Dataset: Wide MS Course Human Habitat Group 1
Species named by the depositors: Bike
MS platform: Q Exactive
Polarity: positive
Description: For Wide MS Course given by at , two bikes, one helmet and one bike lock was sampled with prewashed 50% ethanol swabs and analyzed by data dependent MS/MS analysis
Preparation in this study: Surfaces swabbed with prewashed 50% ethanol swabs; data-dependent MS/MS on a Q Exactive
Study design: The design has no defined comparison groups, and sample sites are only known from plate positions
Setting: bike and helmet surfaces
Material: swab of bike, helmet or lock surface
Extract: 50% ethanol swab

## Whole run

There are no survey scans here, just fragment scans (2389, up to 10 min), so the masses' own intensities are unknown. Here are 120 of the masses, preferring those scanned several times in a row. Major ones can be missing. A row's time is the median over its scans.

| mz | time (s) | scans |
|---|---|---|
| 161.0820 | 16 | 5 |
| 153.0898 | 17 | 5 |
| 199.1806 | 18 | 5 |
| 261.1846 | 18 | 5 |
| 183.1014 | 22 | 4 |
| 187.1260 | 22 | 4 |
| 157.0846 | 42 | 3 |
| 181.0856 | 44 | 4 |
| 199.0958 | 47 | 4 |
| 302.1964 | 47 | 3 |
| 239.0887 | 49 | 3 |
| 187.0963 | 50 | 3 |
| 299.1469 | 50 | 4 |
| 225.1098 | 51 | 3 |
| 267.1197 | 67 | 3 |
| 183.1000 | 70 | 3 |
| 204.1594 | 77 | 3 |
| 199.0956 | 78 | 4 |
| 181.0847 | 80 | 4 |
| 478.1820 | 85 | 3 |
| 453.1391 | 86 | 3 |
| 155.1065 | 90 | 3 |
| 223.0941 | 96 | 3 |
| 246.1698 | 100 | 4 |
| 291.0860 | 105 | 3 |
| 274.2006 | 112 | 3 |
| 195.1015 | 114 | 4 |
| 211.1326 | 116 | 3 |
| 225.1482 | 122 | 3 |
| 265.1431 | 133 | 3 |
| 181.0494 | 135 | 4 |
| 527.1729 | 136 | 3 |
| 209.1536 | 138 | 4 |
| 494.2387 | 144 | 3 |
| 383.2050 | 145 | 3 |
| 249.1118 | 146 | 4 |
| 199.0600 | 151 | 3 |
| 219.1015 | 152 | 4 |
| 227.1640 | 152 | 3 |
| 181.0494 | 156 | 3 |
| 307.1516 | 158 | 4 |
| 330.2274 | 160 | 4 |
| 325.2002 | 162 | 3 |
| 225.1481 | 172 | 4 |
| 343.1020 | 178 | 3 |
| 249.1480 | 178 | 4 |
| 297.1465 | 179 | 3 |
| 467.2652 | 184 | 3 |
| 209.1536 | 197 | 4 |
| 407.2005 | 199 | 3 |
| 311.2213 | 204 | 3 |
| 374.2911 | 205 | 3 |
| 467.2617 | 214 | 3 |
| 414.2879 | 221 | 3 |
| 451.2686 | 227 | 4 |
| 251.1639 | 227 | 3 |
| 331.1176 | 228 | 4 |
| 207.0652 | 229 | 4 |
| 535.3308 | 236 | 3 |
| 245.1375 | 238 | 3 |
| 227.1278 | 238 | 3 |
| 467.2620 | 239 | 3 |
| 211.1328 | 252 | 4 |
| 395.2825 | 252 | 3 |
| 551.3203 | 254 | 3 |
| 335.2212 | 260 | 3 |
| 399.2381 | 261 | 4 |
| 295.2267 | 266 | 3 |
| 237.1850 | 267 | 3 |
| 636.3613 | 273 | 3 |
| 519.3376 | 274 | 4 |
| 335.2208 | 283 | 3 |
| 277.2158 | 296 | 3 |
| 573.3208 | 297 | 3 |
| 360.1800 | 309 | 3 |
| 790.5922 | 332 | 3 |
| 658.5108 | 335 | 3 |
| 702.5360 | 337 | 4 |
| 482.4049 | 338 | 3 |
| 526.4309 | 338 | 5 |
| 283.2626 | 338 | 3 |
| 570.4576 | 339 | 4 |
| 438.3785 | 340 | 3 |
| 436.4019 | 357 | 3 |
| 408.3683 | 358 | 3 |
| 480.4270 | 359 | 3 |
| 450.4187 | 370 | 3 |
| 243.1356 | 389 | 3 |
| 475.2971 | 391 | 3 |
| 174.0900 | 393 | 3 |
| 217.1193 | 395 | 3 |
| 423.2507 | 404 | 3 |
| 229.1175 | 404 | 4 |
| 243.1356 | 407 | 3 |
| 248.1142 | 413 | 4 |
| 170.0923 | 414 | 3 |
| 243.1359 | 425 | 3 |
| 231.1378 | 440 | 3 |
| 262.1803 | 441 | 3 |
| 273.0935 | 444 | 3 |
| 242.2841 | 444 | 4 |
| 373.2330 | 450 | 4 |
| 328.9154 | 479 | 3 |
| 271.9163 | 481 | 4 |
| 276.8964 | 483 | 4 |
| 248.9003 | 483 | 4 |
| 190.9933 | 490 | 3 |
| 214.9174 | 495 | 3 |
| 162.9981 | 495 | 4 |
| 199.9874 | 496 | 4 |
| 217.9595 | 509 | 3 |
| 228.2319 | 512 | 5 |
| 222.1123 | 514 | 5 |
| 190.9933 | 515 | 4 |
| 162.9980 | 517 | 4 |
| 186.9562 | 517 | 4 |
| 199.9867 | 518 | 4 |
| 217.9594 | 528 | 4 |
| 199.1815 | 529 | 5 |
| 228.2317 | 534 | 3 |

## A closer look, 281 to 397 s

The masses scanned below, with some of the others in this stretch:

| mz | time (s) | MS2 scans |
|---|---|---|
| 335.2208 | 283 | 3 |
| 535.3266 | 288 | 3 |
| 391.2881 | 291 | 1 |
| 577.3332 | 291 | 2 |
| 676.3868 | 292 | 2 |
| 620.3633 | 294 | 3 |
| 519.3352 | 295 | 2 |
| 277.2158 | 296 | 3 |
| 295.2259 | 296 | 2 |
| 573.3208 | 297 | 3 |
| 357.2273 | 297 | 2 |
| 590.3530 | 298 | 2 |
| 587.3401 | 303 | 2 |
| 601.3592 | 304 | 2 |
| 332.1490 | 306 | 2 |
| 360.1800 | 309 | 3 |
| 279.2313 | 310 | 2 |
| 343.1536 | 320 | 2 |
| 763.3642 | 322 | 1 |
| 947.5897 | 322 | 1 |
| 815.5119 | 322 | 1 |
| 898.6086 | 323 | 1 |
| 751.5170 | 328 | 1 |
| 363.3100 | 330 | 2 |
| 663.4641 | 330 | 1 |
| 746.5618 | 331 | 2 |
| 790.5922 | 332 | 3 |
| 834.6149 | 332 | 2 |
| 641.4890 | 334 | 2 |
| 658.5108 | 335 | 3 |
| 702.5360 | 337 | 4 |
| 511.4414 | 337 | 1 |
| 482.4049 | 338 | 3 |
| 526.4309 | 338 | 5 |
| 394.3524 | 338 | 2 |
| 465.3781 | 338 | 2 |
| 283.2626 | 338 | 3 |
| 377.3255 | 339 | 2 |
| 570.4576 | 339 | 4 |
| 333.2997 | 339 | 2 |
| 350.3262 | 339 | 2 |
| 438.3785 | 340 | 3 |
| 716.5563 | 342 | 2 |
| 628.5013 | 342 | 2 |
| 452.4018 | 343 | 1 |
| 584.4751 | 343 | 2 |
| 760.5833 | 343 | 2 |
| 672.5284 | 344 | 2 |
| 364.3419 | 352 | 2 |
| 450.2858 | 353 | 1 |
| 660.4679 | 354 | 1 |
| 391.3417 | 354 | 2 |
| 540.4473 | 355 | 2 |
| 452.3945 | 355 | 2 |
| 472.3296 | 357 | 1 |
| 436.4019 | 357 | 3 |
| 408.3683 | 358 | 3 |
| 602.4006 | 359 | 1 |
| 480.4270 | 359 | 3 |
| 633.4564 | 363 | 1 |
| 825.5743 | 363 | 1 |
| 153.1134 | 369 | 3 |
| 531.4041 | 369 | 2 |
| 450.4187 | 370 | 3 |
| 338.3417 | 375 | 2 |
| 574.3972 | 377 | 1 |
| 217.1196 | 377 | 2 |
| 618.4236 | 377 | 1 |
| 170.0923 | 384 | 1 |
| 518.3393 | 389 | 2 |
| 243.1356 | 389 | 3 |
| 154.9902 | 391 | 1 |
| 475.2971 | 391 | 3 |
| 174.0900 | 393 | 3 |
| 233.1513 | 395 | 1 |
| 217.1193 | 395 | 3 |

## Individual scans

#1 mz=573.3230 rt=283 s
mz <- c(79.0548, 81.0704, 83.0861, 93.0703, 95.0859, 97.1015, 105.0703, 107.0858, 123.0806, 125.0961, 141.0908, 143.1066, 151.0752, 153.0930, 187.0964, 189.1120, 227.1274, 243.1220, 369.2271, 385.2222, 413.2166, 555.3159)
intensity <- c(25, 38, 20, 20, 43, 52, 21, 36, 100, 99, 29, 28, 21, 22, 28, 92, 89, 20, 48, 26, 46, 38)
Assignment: Small ions: 143.1066 C8H15O2+, 141.0908 C8H13O2+, 107.0858 C8H11+, 105.0703 C8H9+, 97.1015 C7H13+, 95.0859 C7H11+, 93.0703 C7H9+, 83.0861 C6H11+, 81.0704 C6H9+, 79.0548 C6H7+. Formula candidates: C27H50NaO11+, score 0.15.

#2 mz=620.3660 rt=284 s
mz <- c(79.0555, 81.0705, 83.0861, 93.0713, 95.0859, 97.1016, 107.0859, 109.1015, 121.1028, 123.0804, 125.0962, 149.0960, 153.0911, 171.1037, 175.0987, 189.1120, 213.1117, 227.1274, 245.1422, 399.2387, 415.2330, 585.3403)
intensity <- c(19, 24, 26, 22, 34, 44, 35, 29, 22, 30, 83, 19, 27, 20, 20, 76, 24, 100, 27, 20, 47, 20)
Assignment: Ion formula probably C30H54NO12+.
Annotated peaks:
  m/z 81.0705 C6H9+
  m/z 83.0861 C6H11+
  m/z 95.0859 C7H11+
  m/z 97.1016 C7H13+
  m/z 107.0859 C8H11+
  m/z 109.1015 C8H13+
  m/z 149.0960 C10H13O+
  m/z 153.0911 C9H13O2+
  m/z 171.1037 C12H13N+•
  m/z 175.0987 C11H13NO+•
  m/z 189.1120 C9H17O4+
  m/z 213.1117 C11H17O4+
  m/z 227.1274 C12H19O4+
  m/z 399.2387 C21H35O7+
  m/z 415.2330 C21H35O8+

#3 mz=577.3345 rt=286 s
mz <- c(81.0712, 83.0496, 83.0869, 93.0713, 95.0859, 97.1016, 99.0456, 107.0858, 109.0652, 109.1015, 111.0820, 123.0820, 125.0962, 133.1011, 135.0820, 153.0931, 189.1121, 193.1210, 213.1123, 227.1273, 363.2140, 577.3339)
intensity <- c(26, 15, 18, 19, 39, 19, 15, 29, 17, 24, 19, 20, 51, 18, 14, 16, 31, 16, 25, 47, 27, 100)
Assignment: Ion formula probably C30H50NaO9+. This ion alone may not settle the call. (p = 0.69).
Annotated peaks:
  m/z 83.0496 C5H7O+
  m/z 95.0859 C7H11+
  m/z 97.1016 C7H13+
  m/z 107.0858 C8H11+
  m/z 109.0652 C7H9O+
  m/z 109.1015 C8H13+
  m/z 133.1011 C10H13+
  m/z 189.1121 C9H17O4+
  m/z 193.1210 C10H18NaO2+
  m/z 213.1123 C11H17O4+
  m/z 227.1273 C12H19O4+
  m/z 363.2140 C19H32NaO5+
  m/z 577.3339 C30H50NaO9+ (precursor)

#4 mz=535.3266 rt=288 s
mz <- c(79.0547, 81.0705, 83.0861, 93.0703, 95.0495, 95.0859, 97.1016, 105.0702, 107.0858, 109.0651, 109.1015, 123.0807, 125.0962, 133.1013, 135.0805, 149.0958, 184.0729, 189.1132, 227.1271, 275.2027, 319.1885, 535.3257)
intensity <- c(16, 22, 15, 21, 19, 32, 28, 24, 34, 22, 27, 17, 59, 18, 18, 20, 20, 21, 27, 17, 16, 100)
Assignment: Small ions: 149.0958 C10H13O+, 133.1013 C10H13+, 109.1015 C8H13+, 109.0651 C7H9O+, 107.0858 C8H11+, 105.0702 C8H9+, 97.1016 C7H13+, 95.0859 C7H11+, 95.0495 C6H7O+, 93.0703 C7H9+, 83.0861 C6H11+, 81.0705 C6H9+, 79.0547 C6H7+.

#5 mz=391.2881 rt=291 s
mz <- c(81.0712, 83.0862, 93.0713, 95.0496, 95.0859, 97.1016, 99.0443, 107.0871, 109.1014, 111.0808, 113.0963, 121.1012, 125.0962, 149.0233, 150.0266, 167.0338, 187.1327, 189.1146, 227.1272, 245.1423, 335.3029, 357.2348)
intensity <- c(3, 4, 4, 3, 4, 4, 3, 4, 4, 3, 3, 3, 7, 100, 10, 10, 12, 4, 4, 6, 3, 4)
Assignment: Formula candidates: C21H43O4S+, score 0.11.

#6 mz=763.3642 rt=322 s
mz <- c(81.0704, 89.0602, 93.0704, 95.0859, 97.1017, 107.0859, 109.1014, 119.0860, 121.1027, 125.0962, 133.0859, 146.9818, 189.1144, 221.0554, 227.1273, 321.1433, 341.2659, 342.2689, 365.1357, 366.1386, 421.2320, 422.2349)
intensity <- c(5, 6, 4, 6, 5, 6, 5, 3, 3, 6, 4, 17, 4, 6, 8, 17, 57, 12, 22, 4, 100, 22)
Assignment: Small ions: 107.0859 C8H11+, 97.1017 C7H13+, 95.0859 C7H11+, 89.0602 C4H9O2+.

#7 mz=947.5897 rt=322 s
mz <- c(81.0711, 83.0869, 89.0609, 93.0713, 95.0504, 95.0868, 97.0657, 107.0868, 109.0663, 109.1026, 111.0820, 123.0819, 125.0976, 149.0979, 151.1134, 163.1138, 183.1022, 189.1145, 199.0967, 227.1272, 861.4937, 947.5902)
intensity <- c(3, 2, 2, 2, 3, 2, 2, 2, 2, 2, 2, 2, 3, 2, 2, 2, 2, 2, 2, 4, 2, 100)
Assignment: No confident match or formula.

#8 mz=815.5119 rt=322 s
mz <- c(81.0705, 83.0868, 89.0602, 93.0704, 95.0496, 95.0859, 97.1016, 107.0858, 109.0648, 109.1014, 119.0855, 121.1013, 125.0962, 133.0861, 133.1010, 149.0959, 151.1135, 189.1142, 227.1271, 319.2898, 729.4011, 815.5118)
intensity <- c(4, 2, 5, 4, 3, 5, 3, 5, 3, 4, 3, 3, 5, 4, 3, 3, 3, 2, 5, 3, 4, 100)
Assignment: [M+Na]+ of C41H76O14; a weak lead is CCCCCCCCCc1ccc(OCCOCCOCCOCCOCCOCCOCCOCCOCCOCCOCCOCCOCCO)cc1 or something close to it. This ion alone may not settle the call. (p = 0.51).
Annotated peaks:
  m/z 81.0705 C6H9+
  m/z 89.0602 C4H9O2+
  m/z 93.0704 C7H9+
  m/z 95.0496 C6H7O+
  m/z 95.0859 C7H11+
  m/z 97.1016 C7H13+
  m/z 107.0858 C8H11+
  m/z 109.0648 C7H9O+
  m/z 109.1014 C8H13+
  m/z 119.0855 C9H11+
  m/z 133.0861 C6H13O3+
  m/z 133.1010 C10H13+
  m/z 149.0959 C10H13O+
  m/z 227.1271 C12H19O4+
  m/z 729.4011 C35H62NaO14+ (loss of C6H14)
  m/z 815.5118 C41H76NaO14+ (precursor)

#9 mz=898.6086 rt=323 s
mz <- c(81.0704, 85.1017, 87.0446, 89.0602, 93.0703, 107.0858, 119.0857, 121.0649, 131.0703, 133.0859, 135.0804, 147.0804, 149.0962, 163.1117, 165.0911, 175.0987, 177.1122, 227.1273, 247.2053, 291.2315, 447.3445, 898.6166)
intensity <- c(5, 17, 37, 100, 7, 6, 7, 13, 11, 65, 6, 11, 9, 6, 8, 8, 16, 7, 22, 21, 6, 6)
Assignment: [M+NH4]+ of C45H84O16; a weak lead is CCCCCCCCCc1ccc(OCCOCCOCCOCCOCCOCCOCCOCCOCCOCCOCCOCCOCCOCCOCCO)cc1 or something close to it. (p = 0.52).
Chance of each structure for C45H84O16 [M+NH4]+:
  CCCCCCCCCc1ccc(OCCOCCOCCOCCOCCOCCOCCOCCOCCOCCOCCOCCOCCOCCOCCO)cc1 0.39
  CCC(C)CCC(CC)c1ccc(OCCOCCOCCOCCOCCOCCOCCOCCOCCOCCOCCOCCOCCOCCOCCO)cc1 0.04
  not listed 0.57
Annotated peaks:
  m/z 81.0704 C6H9+
  m/z 85.1017 C6H13+
  m/z 87.0446 C4H7O2+
  m/z 89.0602 C4H9O2+
  m/z 93.0703 C7H9+
  m/z 107.0858 C8H11+
  m/z 119.0857 C9H11+
  m/z 121.0649 C8H9O+
  m/z 131.0703 C6H11O3+
  m/z 133.0859 C6H13O3+
  m/z 147.0804 C10H11O+
  m/z 149.0962 C10H13O+
  m/z 163.1117 C11H15O+
  m/z 165.0911 C10H13O2+
  m/z 177.1122 C8H17O4+
  m/z 227.1273 C12H19O4+
  m/z 247.2053 C17H27O+
  m/z 291.2315 C19H31O2+
  m/z 898.6166 C45H88NO16+ (precursor)

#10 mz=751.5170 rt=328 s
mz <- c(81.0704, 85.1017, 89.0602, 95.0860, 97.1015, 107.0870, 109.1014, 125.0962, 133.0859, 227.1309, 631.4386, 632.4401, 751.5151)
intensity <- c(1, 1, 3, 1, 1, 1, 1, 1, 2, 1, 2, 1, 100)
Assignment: Ion C37H76NaO13+, likely [M+Na]+ of C37H76O13; structure open. This ion alone may not settle the call. (p = 0.72).
Annotated peaks:
  m/z 81.0704 C6H9+
  m/z 85.1017 C6H13+
  m/z 89.0602 C4H9O2+
  m/z 95.0860 C7H11+
  m/z 97.1015 C7H13+
  m/z 109.1014 C8H13+
  m/z 133.0859 C6H13O3+
  m/z 631.4386 C32H64NaO10+
  m/z 751.5151 C37H76NaO13+ (precursor)

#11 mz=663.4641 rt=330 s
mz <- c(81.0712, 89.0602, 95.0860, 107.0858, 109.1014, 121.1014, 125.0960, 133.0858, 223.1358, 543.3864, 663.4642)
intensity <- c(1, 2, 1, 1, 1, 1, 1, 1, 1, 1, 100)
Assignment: [M+Na]+ of C33H68O11; a weak lead is C13-Alcohol-10-ethoxylate, CCCCCCCCCCCCCOCCOCCOCCOCCOCCOCCOCCOCCOCCOCCO or something close to it. (p = 0.51). Class: Organooxygen compounds. This ion alone may not settle the call.
Annotated peaks:
  m/z 89.0602 C4H9O2+
  m/z 95.0860 C7H11+
  m/z 107.0858 C8H11+
  m/z 109.1014 C8H13+
  m/z 133.0858 C6H13O3+
  m/z 543.3864 C28H56NaO8+
  m/z 663.4642 C33H68NaO11+ (precursor)

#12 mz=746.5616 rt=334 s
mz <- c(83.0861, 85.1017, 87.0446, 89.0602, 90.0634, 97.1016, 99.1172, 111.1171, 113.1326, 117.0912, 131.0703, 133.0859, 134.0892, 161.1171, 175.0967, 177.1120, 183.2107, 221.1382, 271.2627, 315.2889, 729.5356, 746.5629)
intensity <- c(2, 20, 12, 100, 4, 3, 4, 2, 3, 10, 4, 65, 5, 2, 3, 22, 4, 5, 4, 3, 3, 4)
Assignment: Comes out with scan 10, and the two masses fit one molecule, C37H76O13, as [M+Na]+ there and [M+NH4]+ here. [M+NH4]+ of C37H76O13; a weak lead is CCCCCCCCCCCCCOCCOCCOCCOCCOCCOCCOCCOCCOCCOCCOCCOCCO or something close to it. (p = 0.51).
Chance of each structure for C37H76O13 [M+NH4]+:
  CCCCCCCCCCCCCOCCOCCOCCOCCOCCOCCOCCOCCOCCOCCOCCOCCO 0.37
  CC(C)CCCCCCCCCCOCCOCCOCCOCCOCCOCCOCCOCCOCCOCCOCCOCCO 0.04
  not listed 0.59
Annotated peaks:
  m/z 85.1017 C6H13+
  m/z 87.0446 C4H7O2+
  m/z 89.0602 C4H9O2+
  m/z 117.0912 C6H13O2+
  m/z 131.0703 C6H11O3+
  m/z 133.0859 C6H13O3+
  m/z 177.1120 C8H17O4+
  m/z 183.2107 C13H27+
  m/z 221.1382 C10H21O5+
  m/z 271.2627 C17H35O2+
  m/z 746.5629 C37H80NO13+ (precursor)

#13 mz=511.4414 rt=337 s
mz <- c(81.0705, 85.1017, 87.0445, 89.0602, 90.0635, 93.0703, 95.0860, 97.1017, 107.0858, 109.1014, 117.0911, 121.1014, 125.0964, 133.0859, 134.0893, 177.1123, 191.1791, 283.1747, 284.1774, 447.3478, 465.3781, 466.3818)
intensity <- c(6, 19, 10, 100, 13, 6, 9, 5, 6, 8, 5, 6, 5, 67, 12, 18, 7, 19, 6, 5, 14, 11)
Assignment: Small ions: 133.0859 C6H13O3+, 117.0911 C6H13O2+, 109.1014 C8H13+, 107.0858 C8H11+, 97.1017 C7H13+, 95.0860 C7H11+, 93.0703 C7H9+, 89.0602 C4H9O2+, 87.0445 C4H7O2+, 85.1017 C6H13+, 81.0705 C6H9+. Commonly read as 133.0859 (polyethylene glycol unit), 89.0602 (polyethylene glycol unit), though other structures fit.

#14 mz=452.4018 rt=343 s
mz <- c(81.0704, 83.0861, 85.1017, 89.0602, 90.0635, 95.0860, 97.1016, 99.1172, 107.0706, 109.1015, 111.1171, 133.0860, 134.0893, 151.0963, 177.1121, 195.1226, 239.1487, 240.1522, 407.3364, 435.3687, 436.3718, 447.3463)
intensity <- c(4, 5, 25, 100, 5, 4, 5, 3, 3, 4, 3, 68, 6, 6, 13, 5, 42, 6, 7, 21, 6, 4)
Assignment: Small ions: 133.0860 C6H13O3+, 97.1016 C7H13+, 89.0602 C4H9O2+, 85.1017 C6H13+. Commonly read as 133.0860 (polyethylene glycol unit), 89.0602 (polyethylene glycol unit), though other structures fit.

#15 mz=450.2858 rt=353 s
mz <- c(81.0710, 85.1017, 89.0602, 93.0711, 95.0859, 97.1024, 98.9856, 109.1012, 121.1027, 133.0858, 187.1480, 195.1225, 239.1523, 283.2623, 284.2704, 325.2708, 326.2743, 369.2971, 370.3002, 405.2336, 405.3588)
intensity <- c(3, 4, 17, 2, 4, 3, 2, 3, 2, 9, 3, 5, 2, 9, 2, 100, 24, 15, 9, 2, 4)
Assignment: Small ions: 133.0858 C6H13O3+, 89.0602 C4H9O2+. Commonly read as 89.0602 (polyethylene glycol unit), though other structures fit.

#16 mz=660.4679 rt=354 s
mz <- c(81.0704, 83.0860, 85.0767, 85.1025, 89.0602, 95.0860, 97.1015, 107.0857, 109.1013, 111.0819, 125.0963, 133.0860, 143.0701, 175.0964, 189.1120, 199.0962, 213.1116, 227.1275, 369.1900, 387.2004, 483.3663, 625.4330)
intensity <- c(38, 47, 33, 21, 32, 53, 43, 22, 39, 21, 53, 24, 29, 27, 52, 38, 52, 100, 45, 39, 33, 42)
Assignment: Ion formula probably C35H66NO10+.
Annotated peaks:
  m/z 81.0704 C6H9+
  m/z 83.0860 C6H11+
  m/z 95.0860 C7H11+
  m/z 97.1015 C7H13+
  m/z 107.0857 C8H11+
  m/z 109.1013 C8H13+
  m/z 143.0701 C7H11O3+
  m/z 175.0964 C8H15O4+
  m/z 189.1120 C9H17O4+
  m/z 199.0962 C10H15O4+
  m/z 213.1116 C11H17O4+
  m/z 227.1275 C12H19O4+
  m/z 387.2004 C19H31O8+
  m/z 483.3663 C28H51O6+
  m/z 625.4330 C35H61O9+ (loss of H2O + NH3)

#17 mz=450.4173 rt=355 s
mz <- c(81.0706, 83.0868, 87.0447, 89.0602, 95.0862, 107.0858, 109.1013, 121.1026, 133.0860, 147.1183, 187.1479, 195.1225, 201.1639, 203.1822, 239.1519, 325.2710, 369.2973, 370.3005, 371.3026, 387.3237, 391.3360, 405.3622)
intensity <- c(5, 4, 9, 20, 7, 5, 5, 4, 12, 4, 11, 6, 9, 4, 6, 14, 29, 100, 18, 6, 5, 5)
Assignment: Small ions: 133.0860 C6H13O3+, 95.0862 C7H11+, 89.0602 C4H9O2+, 87.0447 C4H7O2+, 81.0706 C6H9+. Commonly read as 89.0602 (polyethylene glycol unit), though other structures fit.

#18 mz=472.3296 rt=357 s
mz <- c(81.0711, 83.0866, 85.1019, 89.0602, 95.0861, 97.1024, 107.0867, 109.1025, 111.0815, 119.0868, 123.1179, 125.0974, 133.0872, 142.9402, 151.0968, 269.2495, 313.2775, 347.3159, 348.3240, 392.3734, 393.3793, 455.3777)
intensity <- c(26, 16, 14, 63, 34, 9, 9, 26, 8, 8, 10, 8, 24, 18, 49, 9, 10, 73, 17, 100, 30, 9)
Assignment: Precursor loses SO3 to 392.3734. Small ions: 151.0968 C6H15O4+, 95.0861 C7H11+, 89.0602 C4H9O2+. Commonly read as 89.0602 (polyethylene glycol unit), though other structures fit.

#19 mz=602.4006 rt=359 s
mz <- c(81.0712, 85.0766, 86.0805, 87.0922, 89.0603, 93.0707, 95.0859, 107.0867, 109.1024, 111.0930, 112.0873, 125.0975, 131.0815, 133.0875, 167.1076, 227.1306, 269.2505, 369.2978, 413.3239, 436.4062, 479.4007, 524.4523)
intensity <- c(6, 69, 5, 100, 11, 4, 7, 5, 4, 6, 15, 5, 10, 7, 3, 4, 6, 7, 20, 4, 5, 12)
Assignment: Small ions: 131.0815 C5H11N2O2+, 95.0859 C7H11+, 89.0603 C4H9O2+, 87.0922 C4H11N2+, 85.0766 C4H9N2+.

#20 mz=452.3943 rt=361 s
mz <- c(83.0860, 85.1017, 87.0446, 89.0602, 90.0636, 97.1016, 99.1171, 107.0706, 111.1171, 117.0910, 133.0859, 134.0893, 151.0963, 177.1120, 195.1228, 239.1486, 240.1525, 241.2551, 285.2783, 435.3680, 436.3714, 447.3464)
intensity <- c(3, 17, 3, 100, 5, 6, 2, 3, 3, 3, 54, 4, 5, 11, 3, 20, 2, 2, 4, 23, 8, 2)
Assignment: [M+NH4]+ of C24H50O6; a weak lead is CCCCCCCCCCCCCCOCCOCCOCCOCCOCCO or something close to it. (p = 0.55). Class: Organooxygen compounds.
Annotated peaks:
  m/z 85.1017 C6H13+
  m/z 97.1016 C7H13+
  m/z 151.0963 C6H15O4+
  m/z 239.1486 C10H23O6+
  m/z 435.3680 C24H51O6+ (loss of NH3)

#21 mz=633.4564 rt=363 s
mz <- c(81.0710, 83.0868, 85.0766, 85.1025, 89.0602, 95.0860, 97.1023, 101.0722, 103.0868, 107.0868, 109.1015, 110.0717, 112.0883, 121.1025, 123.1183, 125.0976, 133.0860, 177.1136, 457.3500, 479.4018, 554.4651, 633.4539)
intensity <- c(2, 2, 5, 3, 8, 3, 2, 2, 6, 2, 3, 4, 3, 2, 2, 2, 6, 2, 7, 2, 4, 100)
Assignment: Ion formula probably C34H65O10+.

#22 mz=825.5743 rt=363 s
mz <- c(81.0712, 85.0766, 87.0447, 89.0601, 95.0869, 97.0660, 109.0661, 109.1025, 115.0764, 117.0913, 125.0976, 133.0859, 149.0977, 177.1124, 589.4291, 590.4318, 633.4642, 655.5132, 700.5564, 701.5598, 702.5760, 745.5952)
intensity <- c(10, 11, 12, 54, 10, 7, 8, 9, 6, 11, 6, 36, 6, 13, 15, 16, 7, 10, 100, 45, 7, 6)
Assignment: Small ions: 133.0859 C6H13O3+, 117.0913 C6H13O2+, 89.0601 C4H9O2+, 87.0447 C4H7O2+, 85.0766 C4H9N2+. Commonly read as 133.0859 (polyethylene glycol unit), 89.0601 (polyethylene glycol unit), though other structures fit.

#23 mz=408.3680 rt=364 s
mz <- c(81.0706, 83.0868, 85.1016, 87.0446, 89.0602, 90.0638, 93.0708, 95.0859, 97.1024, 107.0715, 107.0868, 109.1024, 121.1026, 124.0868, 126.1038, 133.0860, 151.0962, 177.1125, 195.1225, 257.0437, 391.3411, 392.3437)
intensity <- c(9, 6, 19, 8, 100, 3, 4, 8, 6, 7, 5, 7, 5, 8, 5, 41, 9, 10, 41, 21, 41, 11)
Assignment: [M+NH4]+ of C22H46O5; a weak lead is 2-[2-[2-(2-tetradecoxyethoxy)ethoxy]ethoxy]ethanol, CCCCCCCCCCCCCCOCCOCCOCCOCCO or something close to it. (p = 0.68). Class: Organooxygen compounds.
Annotated peaks:
  m/z 81.0706 C6H9+
  m/z 85.1016 C6H13+
  m/z 87.0446 C4H7O2+
  m/z 95.0859 C7H11+
  m/z 151.0962 C6H15O4+
  m/z 195.1225 C8H19O5+
  m/z 391.3411 C22H47O5+ (loss of NH3)

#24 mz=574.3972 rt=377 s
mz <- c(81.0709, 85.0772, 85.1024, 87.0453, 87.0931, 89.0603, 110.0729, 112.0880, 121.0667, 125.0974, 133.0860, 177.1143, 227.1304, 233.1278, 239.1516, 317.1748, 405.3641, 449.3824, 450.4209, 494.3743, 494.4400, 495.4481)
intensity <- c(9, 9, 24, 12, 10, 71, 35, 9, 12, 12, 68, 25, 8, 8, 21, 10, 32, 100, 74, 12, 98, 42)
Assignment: Precursor loses SO3 to 494.4400. Small ions: 133.0860 C6H13O3+, 89.0603 C4H9O2+. Commonly read as 133.0860 (polyethylene glycol unit), 89.0603 (polyethylene glycol unit), though other structures fit.

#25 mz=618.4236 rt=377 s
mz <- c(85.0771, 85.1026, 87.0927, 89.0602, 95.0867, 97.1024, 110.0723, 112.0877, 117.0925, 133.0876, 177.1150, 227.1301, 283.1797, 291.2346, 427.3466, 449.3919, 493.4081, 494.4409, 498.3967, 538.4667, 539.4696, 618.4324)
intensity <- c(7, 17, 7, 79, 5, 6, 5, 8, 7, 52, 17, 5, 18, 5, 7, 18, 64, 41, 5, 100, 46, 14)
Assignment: Precursor loses SO3 to 538.4667. Small ions: 89.0602 C4H9O2+. Commonly read as 89.0602 (polyethylene glycol unit), though other structures fit.

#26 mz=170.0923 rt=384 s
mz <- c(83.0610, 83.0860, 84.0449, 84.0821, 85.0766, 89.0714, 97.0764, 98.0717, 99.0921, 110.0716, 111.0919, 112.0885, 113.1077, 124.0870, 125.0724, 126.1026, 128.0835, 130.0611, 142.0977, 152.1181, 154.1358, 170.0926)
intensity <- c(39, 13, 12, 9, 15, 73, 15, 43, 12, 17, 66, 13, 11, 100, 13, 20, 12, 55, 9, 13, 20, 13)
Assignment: Ion C7H12N3O2+, likely [M+H]+ of C7H11N3O2; structure open. (p = 0.82).
Annotated peaks:
  m/z 83.0610 C4H7N2+ (loss of C3H5NO2)
  m/z 83.0860 C6H11+ (loss of CHN3O2)
  m/z 84.0449 C4H6NO+ (loss of C3H6N2O)
  m/z 85.0766 C4H9N2+ (loss of C3H3NO2)
  m/z 89.0714 C3H9N2O+ (loss of C4H3NO)
  m/z 97.0764 C5H9N2+ (loss of C2H3NO2)
  m/z 98.0717 C4H8N3+ (loss of C3H4O2)
  m/z 99.0921 C5H11N2+ (loss of C2HNO2)
  m/z 110.0716 C5H8N3+ (loss of C2H4O2)
  m/z 111.0919 C6H11N2+ (loss of CHNO2)
  m/z 124.0870 C6H10N3+ (loss of CH2O2)
  m/z 126.1026 C6H12N3+ (loss of CO2)
  m/z 130.0611 C4H8N3O2+ (loss of C3H4)
  m/z 142.0977 C6H12N3O+ (loss of CO)
  m/z 170.0926 C7H12N3O2+ (precursor)

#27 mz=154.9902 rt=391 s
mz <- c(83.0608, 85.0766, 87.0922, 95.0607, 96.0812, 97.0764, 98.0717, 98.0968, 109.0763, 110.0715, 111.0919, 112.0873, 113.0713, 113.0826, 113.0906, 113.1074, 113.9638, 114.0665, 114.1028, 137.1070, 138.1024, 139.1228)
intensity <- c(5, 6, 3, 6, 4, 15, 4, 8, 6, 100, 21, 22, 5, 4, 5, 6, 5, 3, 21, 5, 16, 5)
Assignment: No annotation.

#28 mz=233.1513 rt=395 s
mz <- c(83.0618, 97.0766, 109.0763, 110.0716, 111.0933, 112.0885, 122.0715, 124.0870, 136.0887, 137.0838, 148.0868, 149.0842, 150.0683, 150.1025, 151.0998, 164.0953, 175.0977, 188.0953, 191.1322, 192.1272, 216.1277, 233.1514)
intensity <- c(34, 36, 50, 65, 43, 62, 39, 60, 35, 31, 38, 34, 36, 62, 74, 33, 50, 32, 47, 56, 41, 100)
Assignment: Ion formula probably C11H17N6+. This ion alone may not settle the call.

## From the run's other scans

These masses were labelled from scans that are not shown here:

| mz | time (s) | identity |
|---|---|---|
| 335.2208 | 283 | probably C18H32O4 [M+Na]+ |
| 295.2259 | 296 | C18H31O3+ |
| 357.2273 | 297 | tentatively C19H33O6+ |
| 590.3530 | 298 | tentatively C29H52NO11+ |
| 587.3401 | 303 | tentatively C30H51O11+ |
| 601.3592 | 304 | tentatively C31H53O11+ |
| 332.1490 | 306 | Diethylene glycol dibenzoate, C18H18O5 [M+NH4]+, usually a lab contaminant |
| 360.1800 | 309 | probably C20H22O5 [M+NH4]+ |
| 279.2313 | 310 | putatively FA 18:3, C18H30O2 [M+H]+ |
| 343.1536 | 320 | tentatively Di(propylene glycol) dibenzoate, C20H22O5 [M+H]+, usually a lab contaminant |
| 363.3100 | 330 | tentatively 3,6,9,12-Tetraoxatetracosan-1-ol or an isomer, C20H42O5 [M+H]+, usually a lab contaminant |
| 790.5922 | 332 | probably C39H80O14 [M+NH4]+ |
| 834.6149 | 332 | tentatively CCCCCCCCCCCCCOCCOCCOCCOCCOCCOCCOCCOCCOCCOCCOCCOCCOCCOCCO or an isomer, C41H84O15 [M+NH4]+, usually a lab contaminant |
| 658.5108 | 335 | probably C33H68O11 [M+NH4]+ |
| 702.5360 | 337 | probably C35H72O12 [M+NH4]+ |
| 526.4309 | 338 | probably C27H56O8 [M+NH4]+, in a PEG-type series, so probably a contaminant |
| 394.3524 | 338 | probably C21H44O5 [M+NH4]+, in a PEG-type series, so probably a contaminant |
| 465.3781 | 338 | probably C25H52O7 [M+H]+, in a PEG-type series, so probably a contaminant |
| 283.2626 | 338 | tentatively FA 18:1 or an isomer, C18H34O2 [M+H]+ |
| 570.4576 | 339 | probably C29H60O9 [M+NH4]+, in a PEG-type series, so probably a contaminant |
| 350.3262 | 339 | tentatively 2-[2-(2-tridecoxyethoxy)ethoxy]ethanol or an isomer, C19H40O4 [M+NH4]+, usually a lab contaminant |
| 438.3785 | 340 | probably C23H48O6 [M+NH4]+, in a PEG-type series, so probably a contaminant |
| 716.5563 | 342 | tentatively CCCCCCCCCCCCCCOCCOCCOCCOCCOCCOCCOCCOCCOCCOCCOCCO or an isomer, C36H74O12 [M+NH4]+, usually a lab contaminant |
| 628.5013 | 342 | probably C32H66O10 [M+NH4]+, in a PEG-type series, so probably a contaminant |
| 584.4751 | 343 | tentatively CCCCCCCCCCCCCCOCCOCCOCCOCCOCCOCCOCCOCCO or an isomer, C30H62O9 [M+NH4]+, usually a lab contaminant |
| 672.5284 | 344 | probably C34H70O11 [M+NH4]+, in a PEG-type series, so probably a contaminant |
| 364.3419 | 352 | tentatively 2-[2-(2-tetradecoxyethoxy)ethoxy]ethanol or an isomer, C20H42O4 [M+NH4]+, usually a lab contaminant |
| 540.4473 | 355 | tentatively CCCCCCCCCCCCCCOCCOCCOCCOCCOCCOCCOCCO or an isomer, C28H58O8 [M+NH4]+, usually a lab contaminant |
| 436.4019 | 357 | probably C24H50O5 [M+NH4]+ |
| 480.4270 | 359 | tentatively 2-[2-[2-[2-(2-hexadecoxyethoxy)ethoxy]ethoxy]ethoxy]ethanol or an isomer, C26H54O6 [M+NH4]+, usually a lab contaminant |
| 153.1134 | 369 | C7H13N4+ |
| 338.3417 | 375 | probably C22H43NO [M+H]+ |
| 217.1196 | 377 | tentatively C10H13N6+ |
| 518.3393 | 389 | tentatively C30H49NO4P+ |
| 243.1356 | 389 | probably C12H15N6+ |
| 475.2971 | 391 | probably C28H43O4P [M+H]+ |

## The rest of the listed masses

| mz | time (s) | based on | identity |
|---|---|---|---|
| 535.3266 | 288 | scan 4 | unassigned |
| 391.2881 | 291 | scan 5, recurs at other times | unassigned (perhaps background, or a peak's tail) |
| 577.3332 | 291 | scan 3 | tentatively C30H50NaO9+ |
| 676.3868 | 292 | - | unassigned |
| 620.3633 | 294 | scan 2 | tentatively C30H54NO12+ |
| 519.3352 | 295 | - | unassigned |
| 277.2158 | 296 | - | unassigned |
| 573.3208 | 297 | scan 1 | unassigned |
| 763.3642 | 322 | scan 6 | unassigned |
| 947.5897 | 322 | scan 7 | unassigned |
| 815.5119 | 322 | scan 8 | tentatively CCCCCCCCCc1ccc(OCCOCCOCCOCCOCCOCCOCCOCCOCCOCCOCCOCCOCCO)cc1 or an isomer, C41H76O14 [M+Na]+, usually a lab contaminant |
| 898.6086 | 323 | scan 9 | tentatively CCCCCCCCCc1ccc(OCCOCCOCCOCCOCCOCCOCCOCCOCCOCCOCCOCCOCCOCCOCCO)cc1 or an isomer, C45H84O16 [M+NH4]+, usually a lab contaminant |
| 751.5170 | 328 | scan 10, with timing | probably [M+Na]+ of the molecule that gives 746.5618 (C37H76O13), usually a lab contaminant |
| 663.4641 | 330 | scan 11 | tentatively C13-Alcohol-10-ethoxylate or an isomer, C33H68O11 [M+Na]+, usually a lab contaminant |
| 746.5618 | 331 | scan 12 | tentatively CCCCCCCCCCCCCOCCOCCOCCOCCOCCOCCOCCOCCOCCOCCOCCOCCO or an isomer, C37H76O13 [M+NH4]+, usually a lab contaminant |
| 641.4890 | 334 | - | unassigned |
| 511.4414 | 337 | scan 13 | unassigned |
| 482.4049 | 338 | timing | probably [M+NH4]+ of the molecule that gives 465.3781 (C25H52O7), in a PEG-type series, so probably a contaminant |
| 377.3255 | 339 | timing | probably [M+H]+ of the molecule that gives 394.3524 (C21H44O5), in a PEG-type series, so probably a contaminant |
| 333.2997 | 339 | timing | probably [M+H]+ of the molecule that gives 350.3262 (tentatively 2-[2-(2-tridecoxyethoxy)ethoxy]ethanol or an isomer), usually a lab contaminant |
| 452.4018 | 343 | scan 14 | unassigned |
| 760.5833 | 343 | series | likely an ethoxylated polymer, one of a series 44.026 Da apart in neutral mass |
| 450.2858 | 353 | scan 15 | unassigned |
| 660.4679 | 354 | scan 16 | tentatively C35H66NO10+ |
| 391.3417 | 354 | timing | probably [M+H]+ of the molecule that gives 408.3683 (C22H46O5), usually a lab contaminant |
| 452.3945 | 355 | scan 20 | tentatively CCCCCCCCCCCCCCOCCOCCOCCOCCOCCO or an isomer, C24H50O6 [M+NH4]+, usually a lab contaminant |
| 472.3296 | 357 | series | likely an ethoxylated polymer, one of a series 44.026 Da apart in neutral mass |
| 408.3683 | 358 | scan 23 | tentatively 2-[2-[2-(2-tetradecoxyethoxy)ethoxy]ethoxy]ethanol or an isomer, C22H46O5 [M+NH4]+, usually a lab contaminant |
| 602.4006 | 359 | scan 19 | unassigned |
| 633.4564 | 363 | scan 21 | tentatively C34H65O10+ |
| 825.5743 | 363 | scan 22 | unassigned |
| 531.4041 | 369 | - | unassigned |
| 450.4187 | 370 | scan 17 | unassigned |
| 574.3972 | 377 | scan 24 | unassigned |
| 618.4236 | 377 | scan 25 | unassigned |
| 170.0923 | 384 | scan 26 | probably C7H11N3O2 [M+H]+ |
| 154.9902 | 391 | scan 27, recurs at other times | unassigned (perhaps background, or a peak's tail) |
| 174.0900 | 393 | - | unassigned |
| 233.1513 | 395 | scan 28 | tentatively C11H17N6+ |
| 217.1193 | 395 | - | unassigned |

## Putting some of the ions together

- At 331 s, 2 masses probably come from one molecule, tentatively CCCCCCCCCCCCCOCCOCCOCCOCCOCCOCCOCCOCCOCCOCCOCCOCCO or an isomer (C37H76O13), usually a lab contaminant: 746.5618 [M+NH4]+ and 751.5170 [M+Na]+.
- At 338 s, 2 masses probably come from one molecule, C21H44O5, in a PEG-type series, so probably a contaminant: 394.3524 [M+NH4]+ and 377.3255 [M+H]+.
- At 338 s, 2 masses probably come from one molecule, C25H52O7, in a PEG-type series, so probably a contaminant: 465.3781 [M+H]+ and 482.4049 [M+NH4]+.
- At 339 s, 2 masses probably come from one molecule, tentatively 2-[2-(2-tridecoxyethoxy)ethoxy]ethanol or an isomer (C19H40O4), usually a lab contaminant: 350.3262 [M+NH4]+ and 333.2997 [M+H]+.
- At 358 s, 2 masses probably come from one molecule, tentatively 2-[2-[2-(2-tetradecoxyethoxy)ethoxy]ethoxy]ethanol or an isomer (C22H46O5), usually a lab contaminant: 408.3683 [M+NH4]+ and 391.3417 [M+H]+.